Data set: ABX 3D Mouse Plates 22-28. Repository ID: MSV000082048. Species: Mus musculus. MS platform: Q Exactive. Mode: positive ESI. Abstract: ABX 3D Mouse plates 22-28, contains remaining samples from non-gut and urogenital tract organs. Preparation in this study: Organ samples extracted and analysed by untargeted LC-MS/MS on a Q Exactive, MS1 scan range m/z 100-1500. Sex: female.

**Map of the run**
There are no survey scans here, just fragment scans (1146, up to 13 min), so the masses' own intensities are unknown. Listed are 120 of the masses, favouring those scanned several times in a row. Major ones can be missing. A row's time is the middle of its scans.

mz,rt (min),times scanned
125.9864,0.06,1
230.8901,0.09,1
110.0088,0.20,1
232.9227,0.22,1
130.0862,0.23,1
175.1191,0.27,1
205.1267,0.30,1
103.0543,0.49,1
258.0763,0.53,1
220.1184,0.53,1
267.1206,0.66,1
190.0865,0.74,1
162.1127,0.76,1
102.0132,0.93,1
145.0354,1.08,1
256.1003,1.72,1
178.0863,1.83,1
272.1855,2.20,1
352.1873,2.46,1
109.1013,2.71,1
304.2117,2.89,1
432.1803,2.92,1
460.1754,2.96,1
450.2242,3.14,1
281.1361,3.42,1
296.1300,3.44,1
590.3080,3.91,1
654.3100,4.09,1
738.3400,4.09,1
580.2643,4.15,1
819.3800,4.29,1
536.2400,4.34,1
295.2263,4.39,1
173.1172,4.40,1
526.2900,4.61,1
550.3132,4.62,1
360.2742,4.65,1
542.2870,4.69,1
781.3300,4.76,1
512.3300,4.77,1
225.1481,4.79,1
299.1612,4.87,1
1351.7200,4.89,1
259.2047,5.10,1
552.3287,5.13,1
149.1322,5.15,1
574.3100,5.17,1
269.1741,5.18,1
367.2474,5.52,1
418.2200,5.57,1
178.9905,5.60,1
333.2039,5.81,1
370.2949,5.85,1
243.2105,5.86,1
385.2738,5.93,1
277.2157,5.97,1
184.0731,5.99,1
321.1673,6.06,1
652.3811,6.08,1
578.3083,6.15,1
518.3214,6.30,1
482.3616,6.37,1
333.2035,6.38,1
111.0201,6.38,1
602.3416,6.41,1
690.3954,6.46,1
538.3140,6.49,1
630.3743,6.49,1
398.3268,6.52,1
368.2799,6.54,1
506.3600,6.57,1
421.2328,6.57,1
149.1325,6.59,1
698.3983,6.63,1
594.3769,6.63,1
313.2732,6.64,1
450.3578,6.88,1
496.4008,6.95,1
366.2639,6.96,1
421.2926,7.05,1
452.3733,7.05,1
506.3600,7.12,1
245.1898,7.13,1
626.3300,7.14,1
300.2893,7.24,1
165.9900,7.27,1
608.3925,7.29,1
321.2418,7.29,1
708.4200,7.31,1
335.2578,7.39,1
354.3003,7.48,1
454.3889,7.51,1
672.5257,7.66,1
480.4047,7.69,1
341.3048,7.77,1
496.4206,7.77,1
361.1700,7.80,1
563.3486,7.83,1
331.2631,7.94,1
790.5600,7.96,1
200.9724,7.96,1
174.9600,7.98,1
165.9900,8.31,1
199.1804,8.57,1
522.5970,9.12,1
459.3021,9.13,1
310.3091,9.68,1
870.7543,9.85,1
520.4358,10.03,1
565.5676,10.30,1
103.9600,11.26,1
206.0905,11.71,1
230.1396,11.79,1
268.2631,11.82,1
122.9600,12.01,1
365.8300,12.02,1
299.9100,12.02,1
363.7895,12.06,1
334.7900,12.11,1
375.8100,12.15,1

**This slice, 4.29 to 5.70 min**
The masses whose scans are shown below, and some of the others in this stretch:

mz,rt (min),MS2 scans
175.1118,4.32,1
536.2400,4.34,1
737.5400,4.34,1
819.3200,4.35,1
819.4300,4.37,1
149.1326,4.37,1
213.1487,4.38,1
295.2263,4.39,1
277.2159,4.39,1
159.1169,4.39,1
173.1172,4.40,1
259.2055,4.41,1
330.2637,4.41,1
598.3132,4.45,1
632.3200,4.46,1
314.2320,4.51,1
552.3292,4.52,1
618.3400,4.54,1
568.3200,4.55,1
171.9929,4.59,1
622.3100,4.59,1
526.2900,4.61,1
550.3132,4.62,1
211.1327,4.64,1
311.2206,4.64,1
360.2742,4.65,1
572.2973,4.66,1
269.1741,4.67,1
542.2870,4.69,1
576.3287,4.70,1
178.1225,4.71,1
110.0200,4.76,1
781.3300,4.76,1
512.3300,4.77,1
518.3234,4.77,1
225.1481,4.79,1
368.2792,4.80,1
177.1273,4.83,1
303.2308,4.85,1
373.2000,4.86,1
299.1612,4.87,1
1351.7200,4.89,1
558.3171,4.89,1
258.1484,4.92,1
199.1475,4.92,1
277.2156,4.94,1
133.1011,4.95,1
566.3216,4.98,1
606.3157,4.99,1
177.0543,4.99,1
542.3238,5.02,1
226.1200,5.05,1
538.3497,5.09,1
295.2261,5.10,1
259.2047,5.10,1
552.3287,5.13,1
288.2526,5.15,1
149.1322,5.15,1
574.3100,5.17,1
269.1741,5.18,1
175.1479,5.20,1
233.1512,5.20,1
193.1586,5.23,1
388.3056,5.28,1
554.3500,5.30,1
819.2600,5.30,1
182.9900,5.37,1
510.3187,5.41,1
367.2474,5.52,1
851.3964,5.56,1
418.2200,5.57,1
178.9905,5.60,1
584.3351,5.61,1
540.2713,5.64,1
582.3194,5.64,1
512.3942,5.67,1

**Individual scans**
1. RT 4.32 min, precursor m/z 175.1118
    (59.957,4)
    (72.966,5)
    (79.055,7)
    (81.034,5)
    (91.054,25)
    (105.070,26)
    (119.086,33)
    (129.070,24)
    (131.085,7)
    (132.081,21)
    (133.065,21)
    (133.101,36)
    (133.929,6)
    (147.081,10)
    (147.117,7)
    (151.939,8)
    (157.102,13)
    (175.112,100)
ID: Ion formula C12H15O+; adduct and structure open. Estimated probability 1.00.
Peaks:
- 175.112 C12H15O+ precursor
- 157.102 C12H13+ (H2O lost)
- 147.117 C11H15+ (CO lost)
- 147.081 C10H11O+ (C2H4 lost)
- 133.101 C10H13+ (C2H2O lost)
- 133.065 C9H9O+ (C3H6 lost)
- 131.085 C10H11+ (C2H4O lost)
- 129.070 C10H9+ (C2H6O lost)
- 119.086 C9H11+ (C3H4O lost)
- 105.070 C8H9+ (C4H6O lost)
- 91.054 C7H7+ (C5H8O lost)
- 81.034 C5H5O+ (C7H10 lost)
- 79.055 C6H7+ (C6H8O lost)

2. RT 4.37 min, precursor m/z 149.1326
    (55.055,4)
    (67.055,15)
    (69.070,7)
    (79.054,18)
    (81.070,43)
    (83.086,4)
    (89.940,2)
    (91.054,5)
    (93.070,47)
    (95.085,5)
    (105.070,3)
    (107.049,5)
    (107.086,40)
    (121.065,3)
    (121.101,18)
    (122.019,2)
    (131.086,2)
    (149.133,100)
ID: Ion formula C11H17+; adduct and structure open. Estimated probability 1.00.
Peaks:
- 149.133 C11H17+ precursor
- 121.101 C9H13+ (C2H4 lost)
- 107.086 C8H11+ (C3H6 lost)
- 105.070 C8H9+ (C3H8 lost)
- 95.085 C7H11+ (C4H6 lost)
- 93.070 C7H9+ (C4H8 lost)
- 91.054 C7H7+ (C4H10 lost)
- 83.086 C6H11+ (C5H6 lost)
- 81.070 C6H9+ (C5H8 lost)
- 79.054 C6H7+ (C5H10 lost)
- 69.070 C5H9+ (C6H8 lost)
- 67.055 C5H7+ (C6H10 lost)
- 55.055 C4H7+ (C7H10 lost)

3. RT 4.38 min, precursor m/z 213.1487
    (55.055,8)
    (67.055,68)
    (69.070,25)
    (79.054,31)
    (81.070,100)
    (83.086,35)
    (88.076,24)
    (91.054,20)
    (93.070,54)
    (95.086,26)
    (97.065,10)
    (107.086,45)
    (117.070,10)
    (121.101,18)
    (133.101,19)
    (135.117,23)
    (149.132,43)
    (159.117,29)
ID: Ion formula C12H21O3+; adduct and structure open. Estimated probability 1.00.
Peaks:
- 159.117 C12H15+ (3 H2O lost)
- 149.132 C11H17+ (CH2O2 + H2O lost)
- 135.117 C10H15+ (C2H6O3 lost)
- 133.101 C10H13+
- 121.101 C9H13+ (C3H8O3 lost)
- 117.070 C9H9+
- 107.086 C8H11+
- 97.065 C6H9O+
- 95.086 C7H11+
- 93.070 C7H9+
- 91.054 C7H7+
- 83.086 C6H11+
- 81.070 C6H9+
- 79.054 C6H7+
- 69.070 C5H9+
- 67.055 C5H7+
- 55.055 C4H7+

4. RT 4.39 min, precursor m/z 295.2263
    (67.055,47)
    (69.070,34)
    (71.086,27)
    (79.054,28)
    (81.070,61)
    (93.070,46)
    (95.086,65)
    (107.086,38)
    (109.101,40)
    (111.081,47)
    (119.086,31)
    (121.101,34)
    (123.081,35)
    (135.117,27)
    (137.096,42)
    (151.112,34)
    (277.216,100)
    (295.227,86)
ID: Ion formula C18H31O3+; adduct and structure open. Estimated probability 1.00.
Peaks:
- 295.227 C18H31O3+ precursor
- 277.216 C18H29O2+ (H2O lost)
- 151.112 C10H15O+
- 137.096 C9H13O+
- 135.117 C10H15+
- 123.081 C8H11O+
- 121.101 C9H13+
- 119.086 C9H11+
- 111.081 C7H11O+
- 109.101 C8H13+
- 107.086 C8H11+
- 95.086 C7H11+
- 93.070 C7H9+
- 81.070 C6H9+
- 79.054 C6H7+
- 71.086 C5H11+
- 69.070 C5H9+
- 67.055 C5H7+

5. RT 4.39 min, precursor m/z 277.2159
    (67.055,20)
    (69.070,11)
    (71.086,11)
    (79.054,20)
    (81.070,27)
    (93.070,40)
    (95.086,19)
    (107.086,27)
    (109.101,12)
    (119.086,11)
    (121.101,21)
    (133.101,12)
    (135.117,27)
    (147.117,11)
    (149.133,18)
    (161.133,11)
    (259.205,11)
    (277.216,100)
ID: Ion formula C18H29O2+; adduct and structure open. Estimated probability 1.00.
Peaks:
- 277.216 C18H29O2+ precursor
- 259.205 C18H27O+ (H2O lost)
- 161.133 C12H17+
- 149.133 C11H17+
- 147.117 C11H15+
- 135.117 C10H15+
- 133.101 C10H13+
- 121.101 C9H13+
- 119.086 C9H11+
- 109.101 C8H13+
- 107.086 C8H11+
- 95.086 C7H11+
- 93.070 C7H9+
- 81.070 C6H9+
- 79.054 C6H7+
- 71.086 C5H11+
- 69.070 C5H9+
- 67.055 C5H7+

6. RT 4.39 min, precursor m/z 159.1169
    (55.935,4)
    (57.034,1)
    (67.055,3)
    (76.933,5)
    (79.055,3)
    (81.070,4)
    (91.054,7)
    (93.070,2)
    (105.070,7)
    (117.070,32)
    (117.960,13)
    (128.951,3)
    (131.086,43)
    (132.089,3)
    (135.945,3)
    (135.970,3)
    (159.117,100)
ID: Ion formula C12H15+; adduct and structure open. Estimated probability 0.96.
Peaks:
- 159.117 C12H15+ precursor
- 131.086 C10H11+ (C2H4 lost)
- 117.070 C9H9+ (C3H6 lost)
- 105.070 C8H9+ (C4H6 lost)
- 93.070 C7H9+ (C5H6 lost)
- 91.054 C7H7+ (C5H8 lost)
- 81.070 C6H9+ (C6H6 lost)
- 79.055 C6H7+ (C6H8 lost)
- 67.055 C5H7+ (C7H8 lost)

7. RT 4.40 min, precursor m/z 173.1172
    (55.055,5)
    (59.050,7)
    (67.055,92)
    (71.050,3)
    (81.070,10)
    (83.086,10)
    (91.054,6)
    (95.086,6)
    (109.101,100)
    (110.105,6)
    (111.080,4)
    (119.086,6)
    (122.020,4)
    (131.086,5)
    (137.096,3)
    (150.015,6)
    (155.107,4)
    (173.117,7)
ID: Ion formula C9H17O3+; adduct and structure open. Estimated probability 1.00.
Peaks:
- 173.117 C9H17O3+ precursor
- 119.086 C9H11+ (3 H2O lost)
- 111.080 C7H11O+ (C2H6O2 lost)
- 109.101 C8H13+ (CH2O2 + H2O lost)
- 95.086 C7H11+ (C2H6O3 lost)
- 91.054 C7H7+
- 83.086 C6H11+ (C3H6O3 lost)
- 81.070 C6H9+ (C3H8O3 lost)
- 67.055 C5H7+
- 59.050 C3H7O+
- 55.055 C4H7+

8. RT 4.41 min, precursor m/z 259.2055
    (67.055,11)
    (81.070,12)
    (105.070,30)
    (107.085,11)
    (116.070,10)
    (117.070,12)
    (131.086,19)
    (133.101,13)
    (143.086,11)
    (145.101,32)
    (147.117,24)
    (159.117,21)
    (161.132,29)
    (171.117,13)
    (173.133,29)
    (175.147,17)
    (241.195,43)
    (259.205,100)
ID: Ion formula C18H27O+; adduct and structure open. Estimated probability 1.00. Likely class: Fatty Acyls.
Peaks:
- 259.205 C18H27O+ precursor
- 241.195 C18H25+ (H2O lost)
- 173.133 C13H17+ (C5H10O lost)
- 171.117 C13H15+ (C5H12O lost)
- 161.132 C12H17+ (C6H10O lost)
- 159.117 C12H15+
- 147.117 C11H15+
- 145.101 C11H13+
- 143.086 C11H11+
- 133.101 C10H13+
- 131.086 C10H11+
- 117.070 C9H9+
- 107.085 C8H11+
- 105.070 C8H9+
- 81.070 C6H9+
- 67.055 C5H7+

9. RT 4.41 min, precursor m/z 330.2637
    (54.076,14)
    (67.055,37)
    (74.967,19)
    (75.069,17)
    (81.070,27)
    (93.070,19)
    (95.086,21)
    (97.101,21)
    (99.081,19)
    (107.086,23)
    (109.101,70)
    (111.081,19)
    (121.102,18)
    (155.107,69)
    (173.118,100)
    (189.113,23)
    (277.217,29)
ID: Likely formula C18H32O4 ([M+NH4]+, ion C18H36NO4+). Estimated probability 0.84.
Peaks:
- 277.217 C18H29O2+ (2 H2O + NH3 lost)
- 189.113 C9H17O4+
- 173.118 C9H17O3+
- 155.107 C9H15O2+
- 121.102 C9H13+
- 111.081 C7H11O+
- 109.101 C8H13+
- 107.086 C8H11+
- 99.081 C6H11O+
- 97.101 C7H13+
- 95.086 C7H11+
- 93.070 C7H9+
- 81.070 C6H9+
- 67.055 C5H7+

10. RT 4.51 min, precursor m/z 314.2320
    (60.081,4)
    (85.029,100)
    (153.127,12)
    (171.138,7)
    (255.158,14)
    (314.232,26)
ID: [M+H]+ of CAR 10:1, C17H31NO4 (rule-based lipid annotation).
Peaks:
- 314.232 C17H32NO4+ precursor
- 255.158 C14H23O4+ (C3H9N lost)
- 171.138 C10H19O2+
- 153.127 C10H17O+
- 85.029 C4H5O2+

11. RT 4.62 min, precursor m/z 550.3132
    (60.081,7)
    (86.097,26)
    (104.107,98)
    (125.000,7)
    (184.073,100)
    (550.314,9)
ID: Ion formula C26H49NO9P+; adduct and structure open. Estimated probability 0.93. Likely class: Glycerophospholipids.
Peaks:
- 550.314 C26H49NO9P+ precursor
- 184.073 C5H15NO4P+
- 125.000 C2H6O4P+
- 104.107 C5H14NO+
- 86.097 C5H12N+
- 60.081 C3H10N+

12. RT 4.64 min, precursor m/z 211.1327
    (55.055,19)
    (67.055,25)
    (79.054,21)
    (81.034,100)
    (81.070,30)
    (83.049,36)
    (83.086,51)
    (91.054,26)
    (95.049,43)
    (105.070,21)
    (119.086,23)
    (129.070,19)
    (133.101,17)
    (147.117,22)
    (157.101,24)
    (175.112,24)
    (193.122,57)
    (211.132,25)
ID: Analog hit: Dodecanedioic acid | O=C(O)CCCCCCCCCCC(=O)O | [M+H-H2O]+ | delta -2.0157 | -H2. That gives C12H19O3+. The formula is firmer than the structure.
Peaks:
- 211.132 C12H19O3+ precursor
- 157.101 C12H13+ (3 H2O lost)
- 147.117 C11H15+ (CH2O2 + H2O lost)
- 133.101 C10H13+ (C2H6O3 lost)
- 129.070 C10H9+
- 119.086 C9H11+ (C3H8O3 lost)
- 105.070 C8H9+
- 95.049 C6H7O+
- 91.054 C7H7+
- 83.086 C6H11+
- 83.049 C5H7O+
- 81.070 C6H9+
- 81.034 C5H5O+
- 79.054 C6H7+
- 67.055 C5H7+
- 55.055 C4H7+

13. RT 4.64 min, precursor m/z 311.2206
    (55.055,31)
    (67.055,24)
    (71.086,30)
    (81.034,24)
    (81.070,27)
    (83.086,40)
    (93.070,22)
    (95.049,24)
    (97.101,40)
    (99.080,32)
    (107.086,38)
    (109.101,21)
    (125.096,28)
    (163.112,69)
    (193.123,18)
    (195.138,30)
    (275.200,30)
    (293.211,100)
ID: Ion formula C18H31O4+; adduct and structure open. Estimated probability 1.00.
Peaks:
- 293.211 C18H29O3+ (H2O lost)
- 275.200 C18H27O2+ (2 H2O lost)
- 195.138 C12H19O2+
- 193.123 C12H17O2+
- 163.112 C11H15O+
- 125.096 C8H13O+
- 109.101 C8H13+
- 107.086 C8H11+
- 99.080 C6H11O+
- 97.101 C7H13+
- 95.049 C6H7O+
- 93.070 C7H9+
- 83.086 C6H11+
- 81.070 C6H9+
- 81.034 C5H5O+
- 71.086 C5H11+
- 67.055 C5H7+
- 55.055 C4H7+

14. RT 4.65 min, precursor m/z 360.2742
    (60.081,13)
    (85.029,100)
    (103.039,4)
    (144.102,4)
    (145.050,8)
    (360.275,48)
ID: acylcarnitine; CAR 12:0;O; C19H37NO5; [M+H]+. The places of the oxygens and of any double bond are not determined.
Peaks:
- 360.275 C19H38NO5+ precursor
- 145.050 C6H9O4+
- 85.029 C4H5O2+
- 60.081 C3H10N+

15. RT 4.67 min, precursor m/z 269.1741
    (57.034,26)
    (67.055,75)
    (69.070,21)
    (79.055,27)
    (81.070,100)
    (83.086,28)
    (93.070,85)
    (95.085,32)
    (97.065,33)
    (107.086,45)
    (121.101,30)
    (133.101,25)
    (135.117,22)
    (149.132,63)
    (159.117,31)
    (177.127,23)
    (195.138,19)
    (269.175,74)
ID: Ion formula C15H25O4+; adduct and structure open. Estimated probability 1.00.
Peaks:
- 269.175 C15H25O4+ precursor
- 195.138 C12H19O2+ (C3H6O2 lost)
- 177.127 C12H17O+ (C3H8O3 lost)
- 159.117 C12H15+
- 149.132 C11H17+
- 135.117 C10H15+
- 133.101 C10H13+
- 121.101 C9H13+
- 107.086 C8H11+
- 97.065 C6H9O+
- 95.085 C7H11+
- 93.070 C7H9+
- 83.086 C6H11+
- 81.070 C6H9+
- 79.055 C6H7+
- 69.070 C5H9+
- 67.055 C5H7+
- 57.034 C3H5O+

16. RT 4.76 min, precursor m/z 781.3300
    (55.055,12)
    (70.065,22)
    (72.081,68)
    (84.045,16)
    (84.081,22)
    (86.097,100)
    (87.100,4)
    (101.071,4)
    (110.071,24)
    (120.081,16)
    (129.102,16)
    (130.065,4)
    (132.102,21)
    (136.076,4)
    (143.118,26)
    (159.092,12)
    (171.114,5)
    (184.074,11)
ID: By mass alone: 159.092 C10H11N2+, 132.102 C6H14NO2+, 129.102 C6H13N2O+, 120.081 C8H10N+, 110.071 C5H8N3+, 86.097 C5H12N+, 84.081 C5H10N+, 84.045 C4H6NO+, 72.081 C4H10N+, 70.065 C4H8N+, 55.055 C4H7+. Possible markers: 120.081 (phenylalanine immonium), 110.071 (histidine immonium), 84.081 (lysine or pipecolate immonium).

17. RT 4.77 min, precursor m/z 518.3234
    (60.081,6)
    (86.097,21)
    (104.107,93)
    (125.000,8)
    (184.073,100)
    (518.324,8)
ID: [M+H]+ of LPC 18:3, C26H48NO7P (rule-based lipid annotation). Double-bond position and branching are not determined.
Peaks:
- 518.324 C26H49NO7P+ precursor
- 184.073 C5H15NO4P+
- 125.000 C2H6O4P+
- 104.107 C5H14NO+
- 86.097 C5H12N+
- 60.081 C3H10N+

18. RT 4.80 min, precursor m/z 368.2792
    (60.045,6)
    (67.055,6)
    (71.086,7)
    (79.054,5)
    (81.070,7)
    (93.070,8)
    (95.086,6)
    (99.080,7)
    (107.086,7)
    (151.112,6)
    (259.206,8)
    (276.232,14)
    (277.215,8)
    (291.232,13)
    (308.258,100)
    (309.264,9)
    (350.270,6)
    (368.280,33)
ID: Ion formula C21H38NO4+; adduct and structure open. Estimated probability 1.00.
Peaks:
- 368.280 C21H38NO4+ precursor
- 350.270 C21H36NO3+ (H2O lost)
- 308.258 C19H34NO2+ (C2H4O2 lost)
- 291.232 C19H31O2+ (C2H7NO2 lost)
- 277.215 C18H29O2+ (C3H9NO2 lost)
- 276.232 C18H30NO+ (C3H8O3 lost)
- 259.206 C18H27O+
- 151.112 C10H15O+
- 107.086 C8H11+
- 99.080 C6H11O+
- 95.086 C7H11+
- 93.070 C7H9+
- 81.070 C6H9+
- 79.054 C6H7+
- 71.086 C5H11+
- 67.055 C5H7+
- 60.045 C2H6NO+

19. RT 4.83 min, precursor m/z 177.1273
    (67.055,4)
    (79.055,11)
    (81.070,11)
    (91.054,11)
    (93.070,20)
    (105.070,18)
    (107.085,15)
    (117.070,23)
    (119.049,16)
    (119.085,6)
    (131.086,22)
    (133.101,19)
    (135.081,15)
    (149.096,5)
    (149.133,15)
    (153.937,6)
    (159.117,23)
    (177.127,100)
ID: Ion formula C12H17O+; adduct and structure open. Estimated probability 1.00.
Peaks:
- 177.127 C12H17O+ precursor
- 159.117 C12H15+ (H2O lost)
- 149.133 C11H17+ (CO lost)
- 149.096 C10H13O+ (C2H4 lost)
- 135.081 C9H11O+ (C3H6 lost)
- 133.101 C10H13+ (C2H4O lost)
- 131.086 C10H11+ (C2H6O lost)
- 119.085 C9H11+ (C3H6O lost)
- 119.049 C8H7O+ (C4H10 lost)
- 117.070 C9H9+ (C3H8O lost)
- 107.085 C8H11+ (C4H6O lost)
- 105.070 C8H9+ (C4H8O lost)
- 93.070 C7H9+ (C5H8O lost)
- 91.054 C7H7+ (C5H10O lost)
- 81.070 C6H9+ (C6H8O lost)
- 79.055 C6H7+ (C6H10O lost)
- 67.055 C5H7+

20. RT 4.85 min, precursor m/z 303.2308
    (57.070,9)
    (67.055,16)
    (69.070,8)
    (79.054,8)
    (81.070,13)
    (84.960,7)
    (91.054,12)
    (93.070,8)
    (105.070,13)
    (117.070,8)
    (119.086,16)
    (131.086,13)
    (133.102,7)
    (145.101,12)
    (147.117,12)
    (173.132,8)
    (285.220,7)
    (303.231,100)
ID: The ion is best explained as C20H31O2+.
Peaks:
- 303.231 C20H31O2+ precursor
- 173.132 C13H17+
- 147.117 C11H15+
- 145.101 C11H13+
- 133.102 C10H13+
- 131.086 C10H11+
- 119.086 C9H11+
- 117.070 C9H9+
- 105.070 C8H9+
- 93.070 C7H9+
- 91.054 C7H7+
- 81.070 C6H9+
- 79.054 C6H7+
- 69.070 C5H9+
- 67.055 C5H7+
- 57.070 C4H9+

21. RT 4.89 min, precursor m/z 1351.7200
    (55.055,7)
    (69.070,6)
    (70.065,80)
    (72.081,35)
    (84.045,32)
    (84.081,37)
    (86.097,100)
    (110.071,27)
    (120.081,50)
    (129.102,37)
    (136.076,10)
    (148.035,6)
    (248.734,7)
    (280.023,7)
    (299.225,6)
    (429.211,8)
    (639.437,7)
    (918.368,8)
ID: By mass alone: 120.081 C8H10N+, 86.097 C5H12N+, 84.081 C5H10N+, 84.045 C4H6NO+, 72.081 C4H10N+, 70.065 C4H8N+, 69.070 C5H9+, 55.055 C4H7+. Possible markers: 120.081 (phenylalanine immonium), 86.097 (leucine or isoleucine immonium), 84.081 (lysine or pipecolate immonium).

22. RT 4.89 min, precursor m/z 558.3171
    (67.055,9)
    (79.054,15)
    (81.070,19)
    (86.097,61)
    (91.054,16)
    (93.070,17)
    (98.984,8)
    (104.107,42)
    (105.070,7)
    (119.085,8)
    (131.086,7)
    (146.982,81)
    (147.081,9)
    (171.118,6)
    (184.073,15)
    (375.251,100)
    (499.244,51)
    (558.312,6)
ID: Likely formula C26H50NO8P ([M+Na]+, ion C26H50NNaO8P+). Estimated probability 0.93. Likely class: Glycerophospholipids.
Peaks:
- 558.312 C26H50NNaO8P+ precursor
- 499.244 C23H41NaO8P+ (C3H9N lost)
- 375.251 C21H36NaO4+
- 171.118 C13H15+
- 147.081 C10H11O+
- 146.982 C2H5NaO4P+
- 131.086 C10H11+
- 119.085 C9H11+
- 105.070 C8H9+
- 104.107 C5H14NO+
- 93.070 C7H9+
- 91.054 C7H7+
- 86.097 C5H12N+
- 81.070 C6H9+
- 79.054 C6H7+
- 67.055 C5H7+

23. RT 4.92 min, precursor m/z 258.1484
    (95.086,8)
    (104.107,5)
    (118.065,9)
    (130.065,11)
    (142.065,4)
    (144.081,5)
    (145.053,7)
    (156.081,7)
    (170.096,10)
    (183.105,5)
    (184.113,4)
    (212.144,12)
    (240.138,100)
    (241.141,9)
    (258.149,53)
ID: Likely formula C16H19NO2 ([M+H]+, ion C16H20NO2+). Estimated probability 0.82.
Peaks:
- 258.149 C16H20NO2+ precursor
- 240.138 C16H18NO+ (H2O lost)
- 212.144 C15H18N+ (CH2O2 lost)
- 170.096 C12H12N+ (C4H8O2 lost)
- 156.081 C11H10N+
- 144.081 C10H10N+
- 142.065 C10H8N+
- 130.065 C9H8N+
- 118.065 C8H8N+
- 104.107 C5H14NO+
- 95.086 C7H11+

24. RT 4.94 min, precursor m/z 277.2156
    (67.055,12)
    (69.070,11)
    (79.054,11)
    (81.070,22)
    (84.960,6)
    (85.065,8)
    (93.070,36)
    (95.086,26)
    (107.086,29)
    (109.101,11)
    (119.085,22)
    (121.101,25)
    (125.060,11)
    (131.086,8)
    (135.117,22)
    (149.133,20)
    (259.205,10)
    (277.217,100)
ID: Ion formula C18H29O2+; adduct and structure open. Estimated probability 1.00. Likely class: Fatty Acyls.
Peaks:
- 277.217 C18H29O2+ precursor
- 259.205 C18H27O+ (H2O lost)
- 149.133 C11H17+
- 135.117 C10H15+
- 131.086 C10H11+
- 125.060 C7H9O2+
- 121.101 C9H13+
- 119.085 C9H11+
- 109.101 C8H13+
- 107.086 C8H11+
- 95.086 C7H11+
- 93.070 C7H9+
- 85.065 C5H9O+
- 81.070 C6H9+
- 79.054 C6H7+
- 69.070 C5H9+
- 67.055 C5H7+

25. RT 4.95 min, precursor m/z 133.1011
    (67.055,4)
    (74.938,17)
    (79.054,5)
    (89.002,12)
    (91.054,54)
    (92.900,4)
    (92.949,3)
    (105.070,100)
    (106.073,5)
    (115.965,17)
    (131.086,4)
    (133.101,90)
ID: Ion formula C10H13+; adduct and structure open. Possibly formed in the source. Estimated probability 0.95.
Peaks:
- 133.101 C10H13+ precursor
- 105.070 C8H9+ (C2H4 lost)
- 91.054 C7H7+ (C3H6 lost)
- 79.054 C6H7+ (C4H6 lost)
- 67.055 C5H7+ (C5H6 lost)

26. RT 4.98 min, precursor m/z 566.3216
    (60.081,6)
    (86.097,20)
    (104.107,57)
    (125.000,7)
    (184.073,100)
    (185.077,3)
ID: Ion formula C28H50NNaO7P+; adduct and structure open. Estimated probability 0.98. Likely class: Glycerophospholipids.
Peaks:
- 104.107 C5H14NO+
- 86.097 C5H12N+
- 60.081 C3H10N+

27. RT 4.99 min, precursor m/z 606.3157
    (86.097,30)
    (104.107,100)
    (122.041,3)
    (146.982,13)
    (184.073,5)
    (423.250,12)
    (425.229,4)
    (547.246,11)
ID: A weak lead: LPC 22:6;O, C30H50NO8P, [M+Na]+. Estimated probability 0.59.
Peaks:
- 547.246 C27H41NaO8P+ (C3H9N lost)
- 146.982 C2H5NaO4P+
- 104.107 C5H14NO+
- 86.097 C5H12N+

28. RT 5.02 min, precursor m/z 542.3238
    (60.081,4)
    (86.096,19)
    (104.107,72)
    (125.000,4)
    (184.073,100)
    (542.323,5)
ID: Lipid: LPC 20:5 (C28H48NO7P, [M+H]+). The chain is known only by its carbons and double bonds.
Peaks:
- 542.323 C28H49NO7P+ precursor
- 184.073 C5H15NO4P+
- 104.107 C5H14NO+
- 86.096 C5H12N+
- 60.081 C3H10N+

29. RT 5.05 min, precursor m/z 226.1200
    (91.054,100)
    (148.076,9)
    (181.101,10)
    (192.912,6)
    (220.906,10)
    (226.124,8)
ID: Ion formula C15H16NO+; adduct and structure open. Estimated probability 0.92.
Peaks:
- 226.124 C15H16NO+ precursor
- 181.101 C14H13+ (CH3NO lost)
- 148.076 C9H10NO+ (C6H6 lost)
- 91.054 C7H7+

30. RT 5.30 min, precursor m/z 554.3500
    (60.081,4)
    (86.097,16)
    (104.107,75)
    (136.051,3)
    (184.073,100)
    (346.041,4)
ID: By mass alone: 104.107 C5H14NO+, 86.097 C5H12N+. Possible markers: 104.107 (choline). Candidate ion formulas, none certain: C33H48NO6+ 0.10.

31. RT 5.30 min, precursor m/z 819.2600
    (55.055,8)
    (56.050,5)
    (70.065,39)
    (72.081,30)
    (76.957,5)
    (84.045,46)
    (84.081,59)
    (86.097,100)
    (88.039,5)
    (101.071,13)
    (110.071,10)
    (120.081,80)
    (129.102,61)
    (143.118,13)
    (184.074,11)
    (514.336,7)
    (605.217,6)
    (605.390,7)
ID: By mass alone: 143.118 C7H15N2O+, 120.081 C8H10N+, 110.071 C5H8N3+, 101.071 C4H9N2O+, 88.039 C3H6NO2+, 86.097 C5H12N+, 84.081 C5H10N+, 84.045 C4H6NO+, 72.081 C4H10N+, 70.065 C4H8N+, 56.050 C3H6N+, 55.055 C4H7+. Possible markers: 120.081 (phenylalanine immonium), 84.081 (lysine or pipecolate immonium), 84.045 (glutamate or glutamine fragment).

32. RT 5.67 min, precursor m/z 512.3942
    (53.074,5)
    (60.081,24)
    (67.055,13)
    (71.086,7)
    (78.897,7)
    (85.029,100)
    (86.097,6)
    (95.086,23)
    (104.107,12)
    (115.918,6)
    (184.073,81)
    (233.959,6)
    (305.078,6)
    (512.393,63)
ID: acylcarnitine; CAR 22:2;O2; C29H53NO6; [M+H]+. Only the carbons, unsaturation and extra oxygens of the chain are known.
Peaks:
- 512.393 C29H54NO6+ precursor
- 104.107 C5H14NO+
- 95.086 C7H11+
- 86.097 C5H12N+
- 85.029 C4H5O2+
- 71.086 C5H11+
- 67.055 C5H7+
- 60.081 C3H10N+

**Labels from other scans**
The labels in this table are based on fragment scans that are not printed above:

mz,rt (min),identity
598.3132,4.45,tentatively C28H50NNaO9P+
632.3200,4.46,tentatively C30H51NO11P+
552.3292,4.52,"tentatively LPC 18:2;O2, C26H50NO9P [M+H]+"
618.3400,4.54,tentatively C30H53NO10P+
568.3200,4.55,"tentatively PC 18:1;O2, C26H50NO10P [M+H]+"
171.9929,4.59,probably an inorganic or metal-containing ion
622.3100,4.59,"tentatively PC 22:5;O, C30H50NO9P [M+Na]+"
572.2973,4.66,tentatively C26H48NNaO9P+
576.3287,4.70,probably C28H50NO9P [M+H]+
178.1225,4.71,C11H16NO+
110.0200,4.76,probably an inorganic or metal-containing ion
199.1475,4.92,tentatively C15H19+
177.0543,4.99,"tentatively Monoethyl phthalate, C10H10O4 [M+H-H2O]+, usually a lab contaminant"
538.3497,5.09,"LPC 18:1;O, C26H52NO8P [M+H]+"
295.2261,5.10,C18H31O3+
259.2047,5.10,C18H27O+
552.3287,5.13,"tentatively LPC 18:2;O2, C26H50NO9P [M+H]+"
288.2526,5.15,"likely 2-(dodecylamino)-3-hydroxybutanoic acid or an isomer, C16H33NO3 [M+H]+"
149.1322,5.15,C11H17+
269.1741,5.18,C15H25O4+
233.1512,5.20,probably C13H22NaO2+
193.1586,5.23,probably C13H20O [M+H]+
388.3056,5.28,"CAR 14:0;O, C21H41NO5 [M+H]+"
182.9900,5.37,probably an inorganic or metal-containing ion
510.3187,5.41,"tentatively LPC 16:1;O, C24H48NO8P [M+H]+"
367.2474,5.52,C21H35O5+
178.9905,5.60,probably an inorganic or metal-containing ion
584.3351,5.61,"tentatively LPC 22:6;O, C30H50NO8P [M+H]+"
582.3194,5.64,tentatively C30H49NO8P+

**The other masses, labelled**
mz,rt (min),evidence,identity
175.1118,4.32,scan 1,C12H15O+
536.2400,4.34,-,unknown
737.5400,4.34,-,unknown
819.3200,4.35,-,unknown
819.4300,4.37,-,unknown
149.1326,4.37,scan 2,C11H17+
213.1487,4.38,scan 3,C12H21O3+
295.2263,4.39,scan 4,C18H31O3+
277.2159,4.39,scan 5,C18H29O2+
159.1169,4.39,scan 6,C12H15+
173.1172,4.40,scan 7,C9H17O3+
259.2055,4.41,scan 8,C18H27O+
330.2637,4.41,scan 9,probably C18H32O4 [M+NH4]+
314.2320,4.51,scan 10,"CAR 10:1, C17H31NO4 [M+H]+"
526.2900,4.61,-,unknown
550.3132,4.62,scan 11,C26H49NO9P+
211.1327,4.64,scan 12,C12H19O3+
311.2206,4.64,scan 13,C18H31O4+
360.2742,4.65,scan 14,"CAR 12:0;O, C19H37NO5 [M+H]+"
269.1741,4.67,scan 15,C15H25O4+
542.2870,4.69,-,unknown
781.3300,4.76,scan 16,unknown
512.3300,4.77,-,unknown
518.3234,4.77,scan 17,"LPC 18:3, C26H48NO7P [M+H]+"
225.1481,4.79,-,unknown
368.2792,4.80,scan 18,C21H38NO4+
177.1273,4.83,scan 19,C12H17O+
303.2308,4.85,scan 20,C20H31O2+
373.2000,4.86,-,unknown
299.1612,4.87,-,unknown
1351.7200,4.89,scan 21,unknown
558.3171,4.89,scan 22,probably C26H50NO8P [M+Na]+
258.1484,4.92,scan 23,probably C16H19NO2 [M+H]+
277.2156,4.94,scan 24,C18H29O2+
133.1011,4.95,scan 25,probably C10H13+
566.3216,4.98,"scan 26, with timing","C28H50NNaO7P+, though it may just be [M+H-H2O]+ of the molecule that gives 606.3157 (tentatively LPC 22:6;O)"
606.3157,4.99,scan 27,"tentatively LPC 22:6;O, C30H50NO8P [M+Na]+"
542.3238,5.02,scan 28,"LPC 20:5, C28H48NO7P [M+H]+"
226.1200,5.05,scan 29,C15H16NO+
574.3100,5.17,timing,probably [M+Na]+ of the molecule that gives 552.3287 (tentatively LPC 18:2;O2)
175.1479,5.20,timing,probably [M+H-H2O]+ of the molecule that gives 193.1586 (C13H20O)
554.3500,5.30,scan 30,unknown
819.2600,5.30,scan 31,unknown
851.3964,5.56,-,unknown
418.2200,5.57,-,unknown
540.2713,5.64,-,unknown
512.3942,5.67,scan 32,"CAR 22:2;O2, C29H53NO6 [M+H]+"

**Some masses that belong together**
- At 5.13 min, 2 masses probably come from one molecule, tentatively LPC 18:2;O2 (C26H50NO9P): 552.3287 [M+H]+ and 574.3100 [M+Na]+.
- At 5.23 min, 2 masses probably come from one molecule, C13H20O: 193.1586 [M+H]+ and 175.1479 [M+H-H2O]+.